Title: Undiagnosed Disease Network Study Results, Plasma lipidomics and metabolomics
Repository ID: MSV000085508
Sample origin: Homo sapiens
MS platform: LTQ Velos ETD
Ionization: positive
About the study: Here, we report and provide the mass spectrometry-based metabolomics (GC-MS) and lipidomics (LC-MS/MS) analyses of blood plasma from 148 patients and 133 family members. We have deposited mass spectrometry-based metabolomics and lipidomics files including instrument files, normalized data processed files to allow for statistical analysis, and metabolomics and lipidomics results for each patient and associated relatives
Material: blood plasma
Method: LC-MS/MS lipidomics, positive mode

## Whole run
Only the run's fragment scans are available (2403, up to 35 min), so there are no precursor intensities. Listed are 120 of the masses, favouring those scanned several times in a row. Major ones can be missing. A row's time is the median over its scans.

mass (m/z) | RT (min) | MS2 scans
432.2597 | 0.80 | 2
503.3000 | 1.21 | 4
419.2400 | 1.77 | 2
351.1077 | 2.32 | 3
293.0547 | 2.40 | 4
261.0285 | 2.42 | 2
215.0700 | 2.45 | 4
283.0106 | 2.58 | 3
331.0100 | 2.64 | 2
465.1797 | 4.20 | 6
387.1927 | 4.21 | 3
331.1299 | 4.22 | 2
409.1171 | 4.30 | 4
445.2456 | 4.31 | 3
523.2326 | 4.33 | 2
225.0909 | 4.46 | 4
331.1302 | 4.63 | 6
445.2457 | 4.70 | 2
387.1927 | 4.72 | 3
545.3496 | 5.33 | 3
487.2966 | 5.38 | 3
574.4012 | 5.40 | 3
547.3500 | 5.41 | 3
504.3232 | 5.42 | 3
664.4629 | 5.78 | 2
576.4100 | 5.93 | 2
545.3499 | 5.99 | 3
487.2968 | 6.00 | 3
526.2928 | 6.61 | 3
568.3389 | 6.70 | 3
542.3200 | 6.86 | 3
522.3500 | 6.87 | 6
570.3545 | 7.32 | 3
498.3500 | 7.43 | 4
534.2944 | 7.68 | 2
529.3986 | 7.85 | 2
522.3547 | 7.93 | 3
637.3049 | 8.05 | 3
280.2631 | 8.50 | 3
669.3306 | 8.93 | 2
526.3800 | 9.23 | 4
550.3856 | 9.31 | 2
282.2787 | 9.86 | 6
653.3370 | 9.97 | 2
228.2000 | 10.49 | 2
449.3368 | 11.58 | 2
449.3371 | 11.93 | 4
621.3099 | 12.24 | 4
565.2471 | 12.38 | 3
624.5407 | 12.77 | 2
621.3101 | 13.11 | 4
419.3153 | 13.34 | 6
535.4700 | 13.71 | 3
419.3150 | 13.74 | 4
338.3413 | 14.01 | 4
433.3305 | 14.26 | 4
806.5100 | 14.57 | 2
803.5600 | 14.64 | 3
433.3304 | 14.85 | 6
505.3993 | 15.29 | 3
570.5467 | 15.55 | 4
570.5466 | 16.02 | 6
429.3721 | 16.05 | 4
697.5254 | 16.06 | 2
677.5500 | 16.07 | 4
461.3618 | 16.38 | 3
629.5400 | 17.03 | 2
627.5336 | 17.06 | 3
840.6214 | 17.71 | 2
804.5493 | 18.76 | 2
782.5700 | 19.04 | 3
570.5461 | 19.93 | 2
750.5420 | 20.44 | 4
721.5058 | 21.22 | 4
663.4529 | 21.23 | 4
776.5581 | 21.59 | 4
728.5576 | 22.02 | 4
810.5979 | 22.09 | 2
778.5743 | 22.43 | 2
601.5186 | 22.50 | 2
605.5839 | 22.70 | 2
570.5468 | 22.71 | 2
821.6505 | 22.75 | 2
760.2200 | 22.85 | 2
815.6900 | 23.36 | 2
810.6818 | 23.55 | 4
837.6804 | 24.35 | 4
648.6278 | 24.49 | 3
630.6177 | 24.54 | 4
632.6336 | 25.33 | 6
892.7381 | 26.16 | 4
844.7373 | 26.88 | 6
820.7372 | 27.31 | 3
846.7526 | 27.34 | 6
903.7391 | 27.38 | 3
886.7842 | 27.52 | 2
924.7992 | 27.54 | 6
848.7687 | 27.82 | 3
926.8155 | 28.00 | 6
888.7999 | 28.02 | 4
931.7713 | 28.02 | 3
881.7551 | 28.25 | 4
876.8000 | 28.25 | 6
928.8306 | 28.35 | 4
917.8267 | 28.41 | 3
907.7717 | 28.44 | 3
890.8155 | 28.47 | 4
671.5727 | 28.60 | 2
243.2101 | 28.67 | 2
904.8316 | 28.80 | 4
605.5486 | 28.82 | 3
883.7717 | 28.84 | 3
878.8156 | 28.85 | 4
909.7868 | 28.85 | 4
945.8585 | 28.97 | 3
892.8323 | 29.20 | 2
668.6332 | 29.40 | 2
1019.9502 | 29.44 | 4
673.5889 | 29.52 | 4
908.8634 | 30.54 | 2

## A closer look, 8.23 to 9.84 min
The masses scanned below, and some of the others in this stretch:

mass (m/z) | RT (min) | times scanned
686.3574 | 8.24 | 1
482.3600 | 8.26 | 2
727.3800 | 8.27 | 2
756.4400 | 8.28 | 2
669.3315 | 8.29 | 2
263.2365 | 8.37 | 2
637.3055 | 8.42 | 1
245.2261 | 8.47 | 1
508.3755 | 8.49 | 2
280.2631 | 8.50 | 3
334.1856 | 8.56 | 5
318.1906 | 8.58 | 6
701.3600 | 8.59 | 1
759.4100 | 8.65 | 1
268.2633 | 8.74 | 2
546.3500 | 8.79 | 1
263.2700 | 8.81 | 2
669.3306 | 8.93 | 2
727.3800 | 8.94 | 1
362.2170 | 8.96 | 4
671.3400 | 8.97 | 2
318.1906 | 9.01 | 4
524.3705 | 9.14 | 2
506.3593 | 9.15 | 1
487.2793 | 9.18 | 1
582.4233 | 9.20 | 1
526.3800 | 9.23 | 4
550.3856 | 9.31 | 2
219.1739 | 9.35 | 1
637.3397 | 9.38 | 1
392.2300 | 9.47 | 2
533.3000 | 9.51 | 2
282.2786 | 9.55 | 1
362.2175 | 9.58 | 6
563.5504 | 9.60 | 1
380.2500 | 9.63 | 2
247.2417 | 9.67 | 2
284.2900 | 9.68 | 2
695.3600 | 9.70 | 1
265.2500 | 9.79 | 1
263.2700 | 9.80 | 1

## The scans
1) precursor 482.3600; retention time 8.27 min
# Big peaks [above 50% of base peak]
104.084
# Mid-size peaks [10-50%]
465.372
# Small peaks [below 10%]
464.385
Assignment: Composition C24H53NO6P+; not identified further. Confidence 0.97. Class: Glycerophospholipids. A better scan would help confirm this.

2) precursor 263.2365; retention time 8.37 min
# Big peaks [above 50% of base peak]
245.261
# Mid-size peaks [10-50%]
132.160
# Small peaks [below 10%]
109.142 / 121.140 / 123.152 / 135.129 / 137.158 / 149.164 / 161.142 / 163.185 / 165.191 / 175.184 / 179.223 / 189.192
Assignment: Composition C18H31O+; not identified further. A better scan would help confirm this. Some main peaks are unassigned, so the spectrum may be mixed.

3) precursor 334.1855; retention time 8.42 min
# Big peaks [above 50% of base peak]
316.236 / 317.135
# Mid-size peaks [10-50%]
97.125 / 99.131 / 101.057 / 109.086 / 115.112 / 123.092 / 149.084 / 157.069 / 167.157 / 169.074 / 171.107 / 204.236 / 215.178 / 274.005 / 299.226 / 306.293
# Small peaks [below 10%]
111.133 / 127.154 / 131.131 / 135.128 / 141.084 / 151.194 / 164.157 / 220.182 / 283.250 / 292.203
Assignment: Small ions: 123.092 C7H11N2+, 115.112 C7H15O+.

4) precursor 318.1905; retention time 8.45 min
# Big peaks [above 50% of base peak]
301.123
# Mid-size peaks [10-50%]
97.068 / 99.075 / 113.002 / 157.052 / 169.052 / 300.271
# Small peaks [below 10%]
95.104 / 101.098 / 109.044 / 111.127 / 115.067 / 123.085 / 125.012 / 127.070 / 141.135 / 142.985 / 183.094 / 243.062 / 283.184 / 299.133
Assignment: Composition C15H28NO6+; not identified further. A better scan would help confirm this. Some main peaks are unassigned, so the spectrum may be mixed.

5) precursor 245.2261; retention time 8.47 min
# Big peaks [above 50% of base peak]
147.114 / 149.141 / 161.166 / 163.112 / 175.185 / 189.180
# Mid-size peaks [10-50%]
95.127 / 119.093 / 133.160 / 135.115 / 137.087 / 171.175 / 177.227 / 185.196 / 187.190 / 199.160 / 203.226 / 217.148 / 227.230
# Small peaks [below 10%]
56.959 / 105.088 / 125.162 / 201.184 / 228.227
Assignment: Composition C18H29+; not identified further. Possibly formed in the source. Some main peaks are unassigned, so the spectrum may be mixed.

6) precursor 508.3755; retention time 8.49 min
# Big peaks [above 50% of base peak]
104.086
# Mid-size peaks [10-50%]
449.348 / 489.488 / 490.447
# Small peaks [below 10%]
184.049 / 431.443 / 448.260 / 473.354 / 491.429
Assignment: Ion formula probably C26H55NO6P+.

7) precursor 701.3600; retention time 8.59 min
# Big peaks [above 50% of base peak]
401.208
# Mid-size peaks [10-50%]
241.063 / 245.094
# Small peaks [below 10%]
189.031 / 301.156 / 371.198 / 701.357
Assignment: Peaks explained: 401.208 C20H34O6P+, 245.094 C11H18O4P+, 241.063 C11H14O4P+, 189.031 C7H10O4P+. Ion formula probably C35H59O10P2+. Confidence 0.75.

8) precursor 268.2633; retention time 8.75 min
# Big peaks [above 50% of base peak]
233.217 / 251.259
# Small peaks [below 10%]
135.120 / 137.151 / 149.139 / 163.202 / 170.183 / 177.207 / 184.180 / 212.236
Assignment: Composition C17H34NO+; not identified further. A better scan would help confirm this.

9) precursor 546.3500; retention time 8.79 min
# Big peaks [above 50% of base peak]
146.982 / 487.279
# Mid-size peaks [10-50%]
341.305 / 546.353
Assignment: Precursor loses C3H9N to 487.279. Likely the lipid LPC 18:0 (C26H54NO7P, [M+Na]+). Confidence 0.74.

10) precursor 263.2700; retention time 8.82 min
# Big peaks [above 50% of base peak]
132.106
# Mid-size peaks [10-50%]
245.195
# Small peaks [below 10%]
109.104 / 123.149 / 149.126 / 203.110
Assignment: Ion formula probably C14H35N2O2+. A better scan would help confirm this. Some main peaks are unassigned, so the spectrum may be mixed.

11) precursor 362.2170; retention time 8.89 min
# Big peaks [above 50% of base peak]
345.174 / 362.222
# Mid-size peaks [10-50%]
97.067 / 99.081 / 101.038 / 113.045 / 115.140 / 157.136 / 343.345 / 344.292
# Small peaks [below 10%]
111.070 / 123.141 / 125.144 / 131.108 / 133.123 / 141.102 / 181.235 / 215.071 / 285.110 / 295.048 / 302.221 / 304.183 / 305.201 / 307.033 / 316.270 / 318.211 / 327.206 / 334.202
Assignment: Composition C17H32NO7+; not identified further. A better scan would help confirm this.

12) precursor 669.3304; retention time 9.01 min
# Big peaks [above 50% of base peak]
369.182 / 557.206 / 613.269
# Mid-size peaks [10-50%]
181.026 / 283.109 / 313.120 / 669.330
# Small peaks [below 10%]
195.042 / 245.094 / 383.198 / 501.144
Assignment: Precursor loses C4H8 to 613.269. Candidate ion formulas, none certain: C41H46N2NaO5+, score 0.13.

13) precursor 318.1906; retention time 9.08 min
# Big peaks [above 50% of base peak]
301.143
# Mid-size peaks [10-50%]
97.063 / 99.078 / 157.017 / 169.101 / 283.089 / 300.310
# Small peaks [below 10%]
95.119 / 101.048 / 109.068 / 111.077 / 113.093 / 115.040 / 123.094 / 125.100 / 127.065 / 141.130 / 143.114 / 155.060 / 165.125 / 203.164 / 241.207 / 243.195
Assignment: Composition C15H28NO6+; not identified further. A better scan would help confirm this. Some main peaks are unassigned, so the spectrum may be mixed.

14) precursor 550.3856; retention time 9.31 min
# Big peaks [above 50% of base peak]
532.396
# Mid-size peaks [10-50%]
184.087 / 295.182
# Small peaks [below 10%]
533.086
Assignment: Ion formula probably C28H57NO7P+. A better scan would help confirm this. Some main peaks are unassigned, so the spectrum may be mixed.

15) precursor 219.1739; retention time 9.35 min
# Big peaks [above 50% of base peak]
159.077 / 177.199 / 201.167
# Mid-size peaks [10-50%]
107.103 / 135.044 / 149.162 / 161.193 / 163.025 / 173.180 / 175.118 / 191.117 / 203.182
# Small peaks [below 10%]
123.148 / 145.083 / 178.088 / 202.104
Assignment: Ion formula probably C15H23O+. A better scan would help confirm this.

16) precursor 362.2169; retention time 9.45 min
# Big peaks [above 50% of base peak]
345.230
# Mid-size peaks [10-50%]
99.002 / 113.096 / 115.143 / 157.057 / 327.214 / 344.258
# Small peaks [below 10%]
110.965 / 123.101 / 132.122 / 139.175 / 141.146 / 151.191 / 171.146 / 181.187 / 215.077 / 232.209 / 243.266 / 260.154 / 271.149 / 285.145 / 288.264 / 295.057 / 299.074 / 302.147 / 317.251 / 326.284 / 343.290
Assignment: Composition C17H32NO7+; not identified further. A better scan would help confirm this.

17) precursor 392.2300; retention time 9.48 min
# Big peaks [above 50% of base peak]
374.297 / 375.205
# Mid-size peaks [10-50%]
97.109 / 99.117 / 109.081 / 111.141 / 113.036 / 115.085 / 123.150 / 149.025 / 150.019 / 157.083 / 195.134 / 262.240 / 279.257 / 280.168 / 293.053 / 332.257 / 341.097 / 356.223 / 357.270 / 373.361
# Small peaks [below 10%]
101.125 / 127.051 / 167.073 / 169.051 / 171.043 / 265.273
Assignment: Precursor loses NH3 to 375.205. Small ions: 99.117 C7H15+.

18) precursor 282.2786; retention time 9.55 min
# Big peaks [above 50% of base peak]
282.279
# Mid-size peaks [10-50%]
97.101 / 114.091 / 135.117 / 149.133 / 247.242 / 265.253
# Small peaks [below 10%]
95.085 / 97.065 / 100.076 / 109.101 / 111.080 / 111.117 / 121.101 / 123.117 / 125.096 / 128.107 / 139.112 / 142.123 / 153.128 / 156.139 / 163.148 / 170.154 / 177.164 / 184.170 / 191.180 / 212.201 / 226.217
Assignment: Fragments: 265.253 C18H33O+, 247.242 C18H31+, 97.101 C7H13+. Composition C18H36NO+; not identified further. Confidence 1.00. Class: Fatty Acyls.

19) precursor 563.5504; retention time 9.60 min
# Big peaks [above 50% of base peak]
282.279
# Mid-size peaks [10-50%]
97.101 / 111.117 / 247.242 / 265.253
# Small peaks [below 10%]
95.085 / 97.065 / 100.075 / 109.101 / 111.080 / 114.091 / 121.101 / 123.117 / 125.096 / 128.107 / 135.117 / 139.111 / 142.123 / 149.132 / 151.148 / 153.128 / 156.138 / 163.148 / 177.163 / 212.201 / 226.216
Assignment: Assigned product ions: 282.279 C18H36NO+, 265.253 C18H33O+, 247.242 C18H31+. Composition C36H71N2O2+; not identified further. Confidence 1.00. Class: Fatty Acyls.

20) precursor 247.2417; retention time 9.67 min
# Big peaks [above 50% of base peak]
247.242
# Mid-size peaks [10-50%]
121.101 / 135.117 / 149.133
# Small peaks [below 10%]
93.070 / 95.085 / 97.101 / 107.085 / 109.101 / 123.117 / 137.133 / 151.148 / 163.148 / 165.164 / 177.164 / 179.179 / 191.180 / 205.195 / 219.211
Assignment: Fragments: 191.180 C14H23+, 177.164 C13H21+, 163.148 C12H19+, 149.133 C11H17+, 135.117 C10H15+, 121.101 C9H13+. Composition C18H31+; not identified further. Possibly formed in the source. Confidence 1.00.

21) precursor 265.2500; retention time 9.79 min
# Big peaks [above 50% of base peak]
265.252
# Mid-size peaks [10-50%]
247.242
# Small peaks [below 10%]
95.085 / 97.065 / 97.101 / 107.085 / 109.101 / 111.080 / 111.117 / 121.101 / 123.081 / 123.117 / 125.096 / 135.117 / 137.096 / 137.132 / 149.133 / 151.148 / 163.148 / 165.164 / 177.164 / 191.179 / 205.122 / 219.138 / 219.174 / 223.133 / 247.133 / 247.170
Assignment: No confident match or formula.

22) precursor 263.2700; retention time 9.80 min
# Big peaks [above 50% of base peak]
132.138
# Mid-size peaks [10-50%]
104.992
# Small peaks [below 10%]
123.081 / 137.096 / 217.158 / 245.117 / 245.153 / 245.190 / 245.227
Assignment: Ion formula probably C14H35N2O2+. Confidence 0.74.

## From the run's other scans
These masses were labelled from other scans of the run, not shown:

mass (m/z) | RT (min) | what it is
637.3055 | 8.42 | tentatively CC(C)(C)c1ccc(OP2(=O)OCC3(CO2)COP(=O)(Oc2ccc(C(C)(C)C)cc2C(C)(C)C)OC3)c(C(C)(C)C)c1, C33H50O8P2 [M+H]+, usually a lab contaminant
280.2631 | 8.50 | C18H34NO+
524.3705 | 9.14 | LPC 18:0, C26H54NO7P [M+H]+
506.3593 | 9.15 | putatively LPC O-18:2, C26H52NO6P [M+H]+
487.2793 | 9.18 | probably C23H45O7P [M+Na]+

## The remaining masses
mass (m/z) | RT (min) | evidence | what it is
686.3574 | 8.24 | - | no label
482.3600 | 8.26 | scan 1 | probably C24H53NO6P+
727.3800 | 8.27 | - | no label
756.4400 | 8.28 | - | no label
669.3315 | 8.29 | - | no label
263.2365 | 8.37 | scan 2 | probably C18H31O+ (the spectrum may be mixed)
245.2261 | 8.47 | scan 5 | probably C18H29+ (the spectrum may be mixed)
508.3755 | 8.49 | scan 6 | tentatively C26H55NO6P+
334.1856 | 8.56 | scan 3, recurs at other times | no label (perhaps background, or a peak's tail)
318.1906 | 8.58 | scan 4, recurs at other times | probably C15H28NO6+ (the spectrum may be mixed) (perhaps background, or a peak's tail)
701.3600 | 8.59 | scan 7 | tentatively C35H59O10P2+
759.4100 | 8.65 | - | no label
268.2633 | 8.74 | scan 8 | probably C17H34NO+
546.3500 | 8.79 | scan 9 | likely LPC 18:0, C26H54NO7P [M+Na]+
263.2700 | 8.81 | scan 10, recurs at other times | tentatively C14H35N2O2+ (the spectrum may be mixed) (perhaps background, or a peak's tail)
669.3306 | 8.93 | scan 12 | no label
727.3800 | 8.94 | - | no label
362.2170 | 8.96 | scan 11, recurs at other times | probably C17H32NO7+ (perhaps background, or a peak's tail)
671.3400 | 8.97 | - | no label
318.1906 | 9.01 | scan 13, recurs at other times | probably C15H28NO6+ (the spectrum may be mixed) (perhaps background, or a peak's tail)
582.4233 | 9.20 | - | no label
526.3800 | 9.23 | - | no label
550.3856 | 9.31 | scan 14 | tentatively C28H57NO7P+ (the spectrum may be mixed)
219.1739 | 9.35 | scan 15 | tentatively C15H23O+
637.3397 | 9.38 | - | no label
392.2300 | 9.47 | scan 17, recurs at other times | no label (perhaps background, or a peak's tail)
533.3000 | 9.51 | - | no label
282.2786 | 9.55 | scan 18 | C18H36NO+
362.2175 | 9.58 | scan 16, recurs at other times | probably C17H32NO7+ (perhaps background, or a peak's tail)
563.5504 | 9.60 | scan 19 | C36H71N2O2+
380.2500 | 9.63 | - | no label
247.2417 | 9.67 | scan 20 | C18H31+
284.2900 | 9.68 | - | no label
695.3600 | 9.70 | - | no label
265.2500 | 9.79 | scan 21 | no label
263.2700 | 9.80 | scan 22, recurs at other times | tentatively C14H35N2O2+ (perhaps background, or a peak's tail)